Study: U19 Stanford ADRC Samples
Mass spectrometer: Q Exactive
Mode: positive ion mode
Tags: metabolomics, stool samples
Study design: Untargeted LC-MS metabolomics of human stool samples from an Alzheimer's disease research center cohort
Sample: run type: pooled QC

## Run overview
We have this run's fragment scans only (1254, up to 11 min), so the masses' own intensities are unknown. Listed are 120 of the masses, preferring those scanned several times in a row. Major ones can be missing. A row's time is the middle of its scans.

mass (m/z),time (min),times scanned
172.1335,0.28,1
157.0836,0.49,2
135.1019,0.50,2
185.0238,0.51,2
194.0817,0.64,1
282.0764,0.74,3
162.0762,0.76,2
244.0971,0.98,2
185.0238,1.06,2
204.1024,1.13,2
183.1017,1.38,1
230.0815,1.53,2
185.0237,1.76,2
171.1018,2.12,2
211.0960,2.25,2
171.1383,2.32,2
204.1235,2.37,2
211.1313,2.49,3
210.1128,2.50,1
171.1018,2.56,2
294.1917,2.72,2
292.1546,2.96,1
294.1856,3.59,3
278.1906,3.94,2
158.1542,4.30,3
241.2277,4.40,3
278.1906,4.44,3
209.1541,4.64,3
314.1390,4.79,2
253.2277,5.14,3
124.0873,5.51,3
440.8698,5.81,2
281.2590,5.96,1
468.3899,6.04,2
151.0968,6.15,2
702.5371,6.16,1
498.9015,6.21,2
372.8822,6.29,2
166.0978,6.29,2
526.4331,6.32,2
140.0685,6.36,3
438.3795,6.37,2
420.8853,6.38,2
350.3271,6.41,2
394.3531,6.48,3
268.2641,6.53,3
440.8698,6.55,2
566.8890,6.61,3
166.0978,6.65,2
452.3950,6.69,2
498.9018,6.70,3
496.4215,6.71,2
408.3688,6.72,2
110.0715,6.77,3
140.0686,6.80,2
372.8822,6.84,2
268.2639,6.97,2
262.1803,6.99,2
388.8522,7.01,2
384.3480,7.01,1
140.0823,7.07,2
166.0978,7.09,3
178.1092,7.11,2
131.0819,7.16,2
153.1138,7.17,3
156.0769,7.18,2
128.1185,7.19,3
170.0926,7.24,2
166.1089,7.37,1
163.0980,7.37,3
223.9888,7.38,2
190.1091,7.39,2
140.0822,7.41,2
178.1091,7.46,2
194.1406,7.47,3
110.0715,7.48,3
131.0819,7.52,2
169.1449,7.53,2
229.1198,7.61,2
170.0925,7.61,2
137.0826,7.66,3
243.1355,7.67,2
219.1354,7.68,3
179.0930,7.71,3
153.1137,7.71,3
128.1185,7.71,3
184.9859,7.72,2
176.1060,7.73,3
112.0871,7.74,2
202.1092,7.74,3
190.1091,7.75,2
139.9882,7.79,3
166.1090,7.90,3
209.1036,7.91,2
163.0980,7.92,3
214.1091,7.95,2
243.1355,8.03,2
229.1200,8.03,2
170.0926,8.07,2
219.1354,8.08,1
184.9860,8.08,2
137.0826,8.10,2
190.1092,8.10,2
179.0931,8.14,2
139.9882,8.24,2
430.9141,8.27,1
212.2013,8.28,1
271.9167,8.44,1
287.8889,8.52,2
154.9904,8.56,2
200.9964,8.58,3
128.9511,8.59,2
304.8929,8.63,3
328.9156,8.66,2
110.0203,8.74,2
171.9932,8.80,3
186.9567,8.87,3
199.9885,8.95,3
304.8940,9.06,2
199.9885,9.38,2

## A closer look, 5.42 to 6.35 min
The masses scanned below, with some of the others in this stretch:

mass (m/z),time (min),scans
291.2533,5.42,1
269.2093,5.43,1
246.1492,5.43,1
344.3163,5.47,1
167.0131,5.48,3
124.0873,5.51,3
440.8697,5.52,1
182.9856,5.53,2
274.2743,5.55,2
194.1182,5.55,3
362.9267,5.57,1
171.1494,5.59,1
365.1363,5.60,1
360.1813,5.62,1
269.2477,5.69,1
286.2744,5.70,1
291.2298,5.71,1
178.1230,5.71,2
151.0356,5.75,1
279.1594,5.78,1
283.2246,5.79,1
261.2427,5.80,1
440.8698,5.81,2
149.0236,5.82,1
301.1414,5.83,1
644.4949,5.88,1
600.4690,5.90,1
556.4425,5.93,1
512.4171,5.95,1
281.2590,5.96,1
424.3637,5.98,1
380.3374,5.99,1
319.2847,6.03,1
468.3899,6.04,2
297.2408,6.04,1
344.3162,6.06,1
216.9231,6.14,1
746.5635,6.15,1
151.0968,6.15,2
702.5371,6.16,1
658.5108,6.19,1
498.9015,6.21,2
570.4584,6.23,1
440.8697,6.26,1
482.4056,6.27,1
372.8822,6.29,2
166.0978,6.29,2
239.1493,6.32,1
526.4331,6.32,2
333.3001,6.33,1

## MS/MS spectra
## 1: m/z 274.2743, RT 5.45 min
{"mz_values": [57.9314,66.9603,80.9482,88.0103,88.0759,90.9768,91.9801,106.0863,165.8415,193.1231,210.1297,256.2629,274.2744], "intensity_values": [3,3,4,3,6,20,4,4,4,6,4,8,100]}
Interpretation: Composition C16H36NO2+; not identified further.

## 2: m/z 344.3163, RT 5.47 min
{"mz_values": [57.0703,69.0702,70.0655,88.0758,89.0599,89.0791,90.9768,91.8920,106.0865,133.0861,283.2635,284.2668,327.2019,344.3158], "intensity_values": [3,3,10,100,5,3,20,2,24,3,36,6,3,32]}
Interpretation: [M+H]+ of C20H41NO3; a weak lead is N,N-bis(2-hydroxyethyl)hexadecanamide, CCCCCCCCCCCCCCCC(=O)N(CCO)CCO or something close to it. Class: Fatty Acyls.
Peaks:
- 70.0655: C4H8N+
- 88.0758: C4H10NO+
- 106.0865: C4H12NO2+
- 283.2635: C18H35O2+ loss of C2H7NO
- 344.3158: C20H42NO3+ precursor

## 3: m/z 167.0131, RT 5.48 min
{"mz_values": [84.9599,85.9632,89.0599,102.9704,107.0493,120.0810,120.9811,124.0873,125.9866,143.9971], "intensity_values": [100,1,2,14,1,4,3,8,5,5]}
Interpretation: Likely inorganic or metal-containing ion.

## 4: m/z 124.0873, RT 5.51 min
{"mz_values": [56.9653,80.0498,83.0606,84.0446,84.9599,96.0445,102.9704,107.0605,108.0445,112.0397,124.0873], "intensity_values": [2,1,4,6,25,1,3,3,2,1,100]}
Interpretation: Ion formula probably C6H10N3+. This spectrum alone may not be enough to confirm it.

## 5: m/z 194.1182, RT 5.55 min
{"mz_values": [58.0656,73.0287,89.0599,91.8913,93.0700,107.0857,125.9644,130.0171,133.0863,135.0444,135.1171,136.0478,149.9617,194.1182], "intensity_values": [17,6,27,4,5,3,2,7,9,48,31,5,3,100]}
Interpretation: Ion formula probably C11H16NO2+.
Peaks:
- 58.0656: C3H8N+ loss of C8H8O2
- 73.0287: C3H5O2+ loss of C8H11N
- 93.0700: C7H9+ loss of C4H7NO2
- 107.0857: C8H11+ loss of C3H5NO2
- 135.0444: C8H7O2+ loss of C3H9N
- 135.1171: C10H15+ loss of CHNO2
- 194.1182: C11H16NO2+ precursor

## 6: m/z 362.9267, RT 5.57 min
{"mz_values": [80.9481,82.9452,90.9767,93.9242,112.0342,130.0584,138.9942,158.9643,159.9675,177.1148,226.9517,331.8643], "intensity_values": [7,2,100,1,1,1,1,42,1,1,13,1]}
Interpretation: Likely salt cluster ion.

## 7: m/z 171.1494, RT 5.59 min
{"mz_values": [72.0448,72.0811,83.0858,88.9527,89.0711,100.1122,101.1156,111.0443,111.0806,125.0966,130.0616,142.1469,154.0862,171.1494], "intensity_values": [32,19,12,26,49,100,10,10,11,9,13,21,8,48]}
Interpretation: Ion C9H19N2O+, likely [M+H]+ of C9H18N2O; structure open.
Peaks:
- 72.0448: C3H6NO+ loss of C6H13N
- 72.0811: C4H10N+ loss of C5H9NO
- 83.0858: C6H11+ loss of C3H8N2O
- 89.0711: C3H9N2O+ loss of C6H10
- 100.1122: C6H14N+ loss of C3H5NO
- 111.0806: C7H11O+ loss of C2H8N2
- 125.0966: C8H13O+ loss of CH6N2
- 171.1494: C9H19N2O+ precursor
Ranked candidates for C9H18N2O [M+H]+:
- 3-amino-N-cyclohexylpropanamide, NCCC(=O)NC1CCCCC1: 0.04
- 1-Cyclohexyl-3-ethylurea, CCNC(=O)NC1CCCCC1: 0.04
- 2-amino-N-cyclohexylpropanamide, CC(N)C(=O)NC1CCCCC1: 0.03
- none of these: 0.89

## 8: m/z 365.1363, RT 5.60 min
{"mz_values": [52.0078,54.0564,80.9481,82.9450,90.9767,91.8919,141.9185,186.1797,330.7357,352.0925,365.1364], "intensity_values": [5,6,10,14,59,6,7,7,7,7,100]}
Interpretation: Ion formula probably C20H22NaO5+. A better scan would help confirm this.

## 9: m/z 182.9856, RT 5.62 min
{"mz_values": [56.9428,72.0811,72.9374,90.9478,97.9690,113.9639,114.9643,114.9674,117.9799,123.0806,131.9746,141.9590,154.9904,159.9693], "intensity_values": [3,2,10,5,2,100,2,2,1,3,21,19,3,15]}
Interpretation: Likely inorganic or metal-containing ion.

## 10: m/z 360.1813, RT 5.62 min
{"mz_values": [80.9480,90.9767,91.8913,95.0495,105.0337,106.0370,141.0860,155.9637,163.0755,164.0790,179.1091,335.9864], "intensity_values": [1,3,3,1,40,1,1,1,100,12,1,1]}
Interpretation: Tentatively Di(propylene glycol) dibenzoate, CC(COCC(C)OC(=O)c1ccccc1)OC(=O)c1ccccc1 (C20H22O5, [M+NH4]+).
Peaks:
- 105.0337: C7H5O+
- 163.0755: C10H11O2+ loss of C10H15NO3
Ranked candidates for C20H22O5 [M+NH4]+:
- Di(propylene glycol) dibenzoate, CC(COCC(C)OC(=O)c1ccccc1)OC(=O)c1ccccc1: 0.63
- 2-(2-benzoyloxypropoxy)propyl benzoate, CC(COC(=O)c1ccccc1)OCC(C)OC(=O)c1ccccc1: 0.14
- 2-(1-benzoyloxypropan-2-yloxy)propyl benzoate, CC(COC(=O)c1ccccc1)OC(C)COC(=O)c1ccccc1: 0.06
- 3-(3-benzoyloxypropoxy)propyl benzoate, O=C(OCCCOCCCOC(=O)c1ccccc1)c1ccccc1: 0.04
- none of these: 0.13

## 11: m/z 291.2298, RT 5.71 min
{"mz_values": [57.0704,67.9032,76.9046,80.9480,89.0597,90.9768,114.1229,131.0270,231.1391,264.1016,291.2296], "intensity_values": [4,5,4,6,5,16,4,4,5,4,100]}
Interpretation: Composition C17H32NaO2+; not identified further. Another ion of the same compound would help confirm this.

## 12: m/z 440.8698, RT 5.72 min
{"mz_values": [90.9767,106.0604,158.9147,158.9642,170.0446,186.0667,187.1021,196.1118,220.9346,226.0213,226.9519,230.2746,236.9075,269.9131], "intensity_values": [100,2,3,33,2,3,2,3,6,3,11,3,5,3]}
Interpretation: Likely inorganic or metal-containing ion.

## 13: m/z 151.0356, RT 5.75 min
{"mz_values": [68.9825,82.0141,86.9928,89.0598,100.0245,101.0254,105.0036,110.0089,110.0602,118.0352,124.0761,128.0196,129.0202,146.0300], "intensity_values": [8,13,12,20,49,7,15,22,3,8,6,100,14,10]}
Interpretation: Reads as magnesium adduct ion (MgC5H7N2O2+).

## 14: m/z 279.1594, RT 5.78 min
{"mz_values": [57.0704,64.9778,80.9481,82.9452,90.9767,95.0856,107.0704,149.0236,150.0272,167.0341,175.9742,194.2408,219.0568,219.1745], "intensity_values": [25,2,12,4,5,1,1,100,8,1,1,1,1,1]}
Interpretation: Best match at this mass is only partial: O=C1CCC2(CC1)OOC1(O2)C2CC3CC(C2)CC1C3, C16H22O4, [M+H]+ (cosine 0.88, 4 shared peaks). Candidate ion formulas, none certain: C16H23O4+, score 0.64. If right, neutral C16H22O4, [M+H]+. If C16H23O4+: assigned ions: 149.0236 C8H5O3+, 57.0704 C4H9+.

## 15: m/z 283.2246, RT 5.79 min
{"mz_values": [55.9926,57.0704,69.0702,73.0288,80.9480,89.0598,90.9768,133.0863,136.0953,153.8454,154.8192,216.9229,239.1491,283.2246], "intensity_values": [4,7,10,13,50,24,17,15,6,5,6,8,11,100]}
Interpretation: Ion formula probably C15H32NaO3+. Another ion of the same compound would help confirm this.

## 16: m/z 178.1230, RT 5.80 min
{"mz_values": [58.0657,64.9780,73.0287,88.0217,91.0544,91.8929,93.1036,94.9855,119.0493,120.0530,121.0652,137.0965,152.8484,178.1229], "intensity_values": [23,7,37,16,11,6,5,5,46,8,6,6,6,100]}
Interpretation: Composition C11H16NO+; not identified further.

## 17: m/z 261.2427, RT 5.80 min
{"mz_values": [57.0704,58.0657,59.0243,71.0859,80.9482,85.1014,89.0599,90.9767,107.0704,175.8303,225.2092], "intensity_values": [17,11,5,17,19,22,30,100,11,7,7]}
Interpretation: Ion formula probably C15H33O3+. Some main peaks are unassigned, so the spectrum may be mixed.

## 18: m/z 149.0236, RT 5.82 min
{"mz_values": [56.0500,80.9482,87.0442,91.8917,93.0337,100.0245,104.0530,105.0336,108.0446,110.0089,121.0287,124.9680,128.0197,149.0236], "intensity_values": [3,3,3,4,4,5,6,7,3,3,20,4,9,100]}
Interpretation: Composition C8H5O3+; not identified further. May be an in-source fragment.

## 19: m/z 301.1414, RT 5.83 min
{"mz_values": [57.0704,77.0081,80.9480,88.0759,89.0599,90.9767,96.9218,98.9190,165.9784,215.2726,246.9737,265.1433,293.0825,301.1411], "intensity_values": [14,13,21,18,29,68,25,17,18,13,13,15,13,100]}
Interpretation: Ion formula probably C16H22NaO4+. Some main peaks are unassigned, so the spectrum may be mixed.

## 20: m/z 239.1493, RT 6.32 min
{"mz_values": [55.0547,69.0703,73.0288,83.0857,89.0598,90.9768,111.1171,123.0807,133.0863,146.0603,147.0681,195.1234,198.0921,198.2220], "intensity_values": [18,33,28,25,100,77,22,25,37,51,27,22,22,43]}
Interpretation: [M+H]+ of C10H22O6; a weak lead is pentaethylene glycol, OCCOCCOCCOCCOCCO or something close to it.
Peaks:
- 55.0547: C4H7+
- 69.0703: C5H9+
- 73.0288: C3H5O2+
- 83.0857: C6H11+
- 89.0598: C4H9O2+ loss of C6H14O4
- 111.1171: C8H15+
- 123.0807: C8H11O+
- 133.0863: C6H13O3+ loss of C4H10O3
- 195.1234: C8H19O5+ loss of C2H4O
Ranked candidates for C10H22O6 [M+H]+:
- pentaethylene glycol, OCCOCCOCCOCCOCCO: 0.43
- none of these: 0.57

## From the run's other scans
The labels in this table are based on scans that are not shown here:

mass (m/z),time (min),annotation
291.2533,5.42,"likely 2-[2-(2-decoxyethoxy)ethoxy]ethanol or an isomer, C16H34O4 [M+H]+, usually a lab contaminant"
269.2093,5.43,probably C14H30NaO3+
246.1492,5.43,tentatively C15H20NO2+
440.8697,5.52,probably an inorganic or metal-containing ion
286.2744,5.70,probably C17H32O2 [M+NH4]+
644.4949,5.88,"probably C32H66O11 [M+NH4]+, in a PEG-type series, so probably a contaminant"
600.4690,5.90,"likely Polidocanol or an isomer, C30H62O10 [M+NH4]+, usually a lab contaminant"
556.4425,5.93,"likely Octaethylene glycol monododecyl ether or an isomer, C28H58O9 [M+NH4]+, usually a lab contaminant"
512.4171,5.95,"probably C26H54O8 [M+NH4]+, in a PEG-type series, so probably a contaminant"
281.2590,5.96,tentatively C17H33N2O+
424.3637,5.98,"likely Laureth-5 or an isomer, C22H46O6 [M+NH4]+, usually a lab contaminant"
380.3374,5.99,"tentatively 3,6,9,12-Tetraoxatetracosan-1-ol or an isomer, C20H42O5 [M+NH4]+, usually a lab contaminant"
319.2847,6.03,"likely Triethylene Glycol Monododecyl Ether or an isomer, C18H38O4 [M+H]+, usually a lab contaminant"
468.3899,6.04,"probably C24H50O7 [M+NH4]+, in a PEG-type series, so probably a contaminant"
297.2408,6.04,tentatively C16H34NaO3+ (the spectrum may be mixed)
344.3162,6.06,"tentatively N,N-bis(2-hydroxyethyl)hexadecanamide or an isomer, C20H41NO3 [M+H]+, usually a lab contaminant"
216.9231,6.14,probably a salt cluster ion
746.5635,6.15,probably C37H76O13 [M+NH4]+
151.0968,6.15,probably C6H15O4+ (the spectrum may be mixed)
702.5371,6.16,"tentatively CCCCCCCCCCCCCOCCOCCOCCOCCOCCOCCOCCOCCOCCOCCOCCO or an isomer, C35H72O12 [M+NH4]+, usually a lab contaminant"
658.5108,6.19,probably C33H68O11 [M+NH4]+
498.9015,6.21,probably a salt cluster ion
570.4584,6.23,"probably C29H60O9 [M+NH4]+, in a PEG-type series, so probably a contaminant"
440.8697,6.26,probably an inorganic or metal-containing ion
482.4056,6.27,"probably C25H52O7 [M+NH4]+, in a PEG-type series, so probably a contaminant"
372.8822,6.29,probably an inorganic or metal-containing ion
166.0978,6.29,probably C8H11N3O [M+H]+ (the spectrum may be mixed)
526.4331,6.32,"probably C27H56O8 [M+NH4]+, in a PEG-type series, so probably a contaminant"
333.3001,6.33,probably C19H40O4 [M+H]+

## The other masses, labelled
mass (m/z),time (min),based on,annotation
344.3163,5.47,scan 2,"tentatively N,N-bis(2-hydroxyethyl)hexadecanamide or an isomer, C20H41NO3 [M+H]+, usually a lab contaminant"
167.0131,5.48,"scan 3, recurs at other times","probably an inorganic or metal-containing ion (perhaps background, or a peak's tail)"
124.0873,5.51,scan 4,tentatively C6H10N3+
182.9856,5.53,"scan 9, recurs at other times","probably an inorganic or metal-containing ion (perhaps background, or a peak's tail)"
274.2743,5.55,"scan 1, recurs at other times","probably C16H36NO2+ (perhaps background, or a peak's tail)"
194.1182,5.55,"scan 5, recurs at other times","tentatively C11H16NO2+ (perhaps background, or a peak's tail)"
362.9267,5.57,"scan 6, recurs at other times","probably a salt cluster ion (perhaps background, or a peak's tail)"
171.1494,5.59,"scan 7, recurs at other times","probably C9H18N2O [M+H]+ (perhaps background, or a peak's tail)"
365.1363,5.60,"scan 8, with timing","probably [M+Na]+ of the molecule that gives 360.1813 (tentatively Di(propylene glycol) dibenzoate), usually a lab contaminant"
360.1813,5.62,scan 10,"tentatively Di(propylene glycol) dibenzoate, C20H22O5 [M+NH4]+, usually a lab contaminant"
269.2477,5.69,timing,probably [M+H]+ of the molecule that gives 286.2744 (C17H32O2)
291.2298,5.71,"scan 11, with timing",probably [M+Na]+ of the molecule that gives 286.2744 (C17H32O2)
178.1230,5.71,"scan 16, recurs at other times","probably C11H16NO+ (perhaps background, or a peak's tail)"
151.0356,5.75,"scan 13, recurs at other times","probably a magnesium adduct ion (perhaps background, or a peak's tail)"
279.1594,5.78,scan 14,unassigned
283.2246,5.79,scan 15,tentatively C15H32NaO3+
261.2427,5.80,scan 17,tentatively C15H33O3+ (the spectrum may be mixed)
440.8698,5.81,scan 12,probably an inorganic or metal-containing ion
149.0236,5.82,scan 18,probably C8H5O3+
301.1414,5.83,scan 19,tentatively C16H22NaO4+ (the spectrum may be mixed)
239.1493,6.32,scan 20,"tentatively pentaethylene glycol or an isomer, C10H22O6 [M+H]+, usually a lab contaminant"

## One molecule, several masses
- At 5.62 min, 2 masses probably come from one molecule, tentatively Di(propylene glycol) dibenzoate (C20H22O5), usually a lab contaminant: 360.1813 [M+NH4]+ and 365.1363 [M+Na]+.
- At 5.70 min, 3 masses probably come from one molecule, C17H32O2: 286.2744 [M+NH4]+, 269.2477 [M+H]+ and 291.2298 [M+Na]+.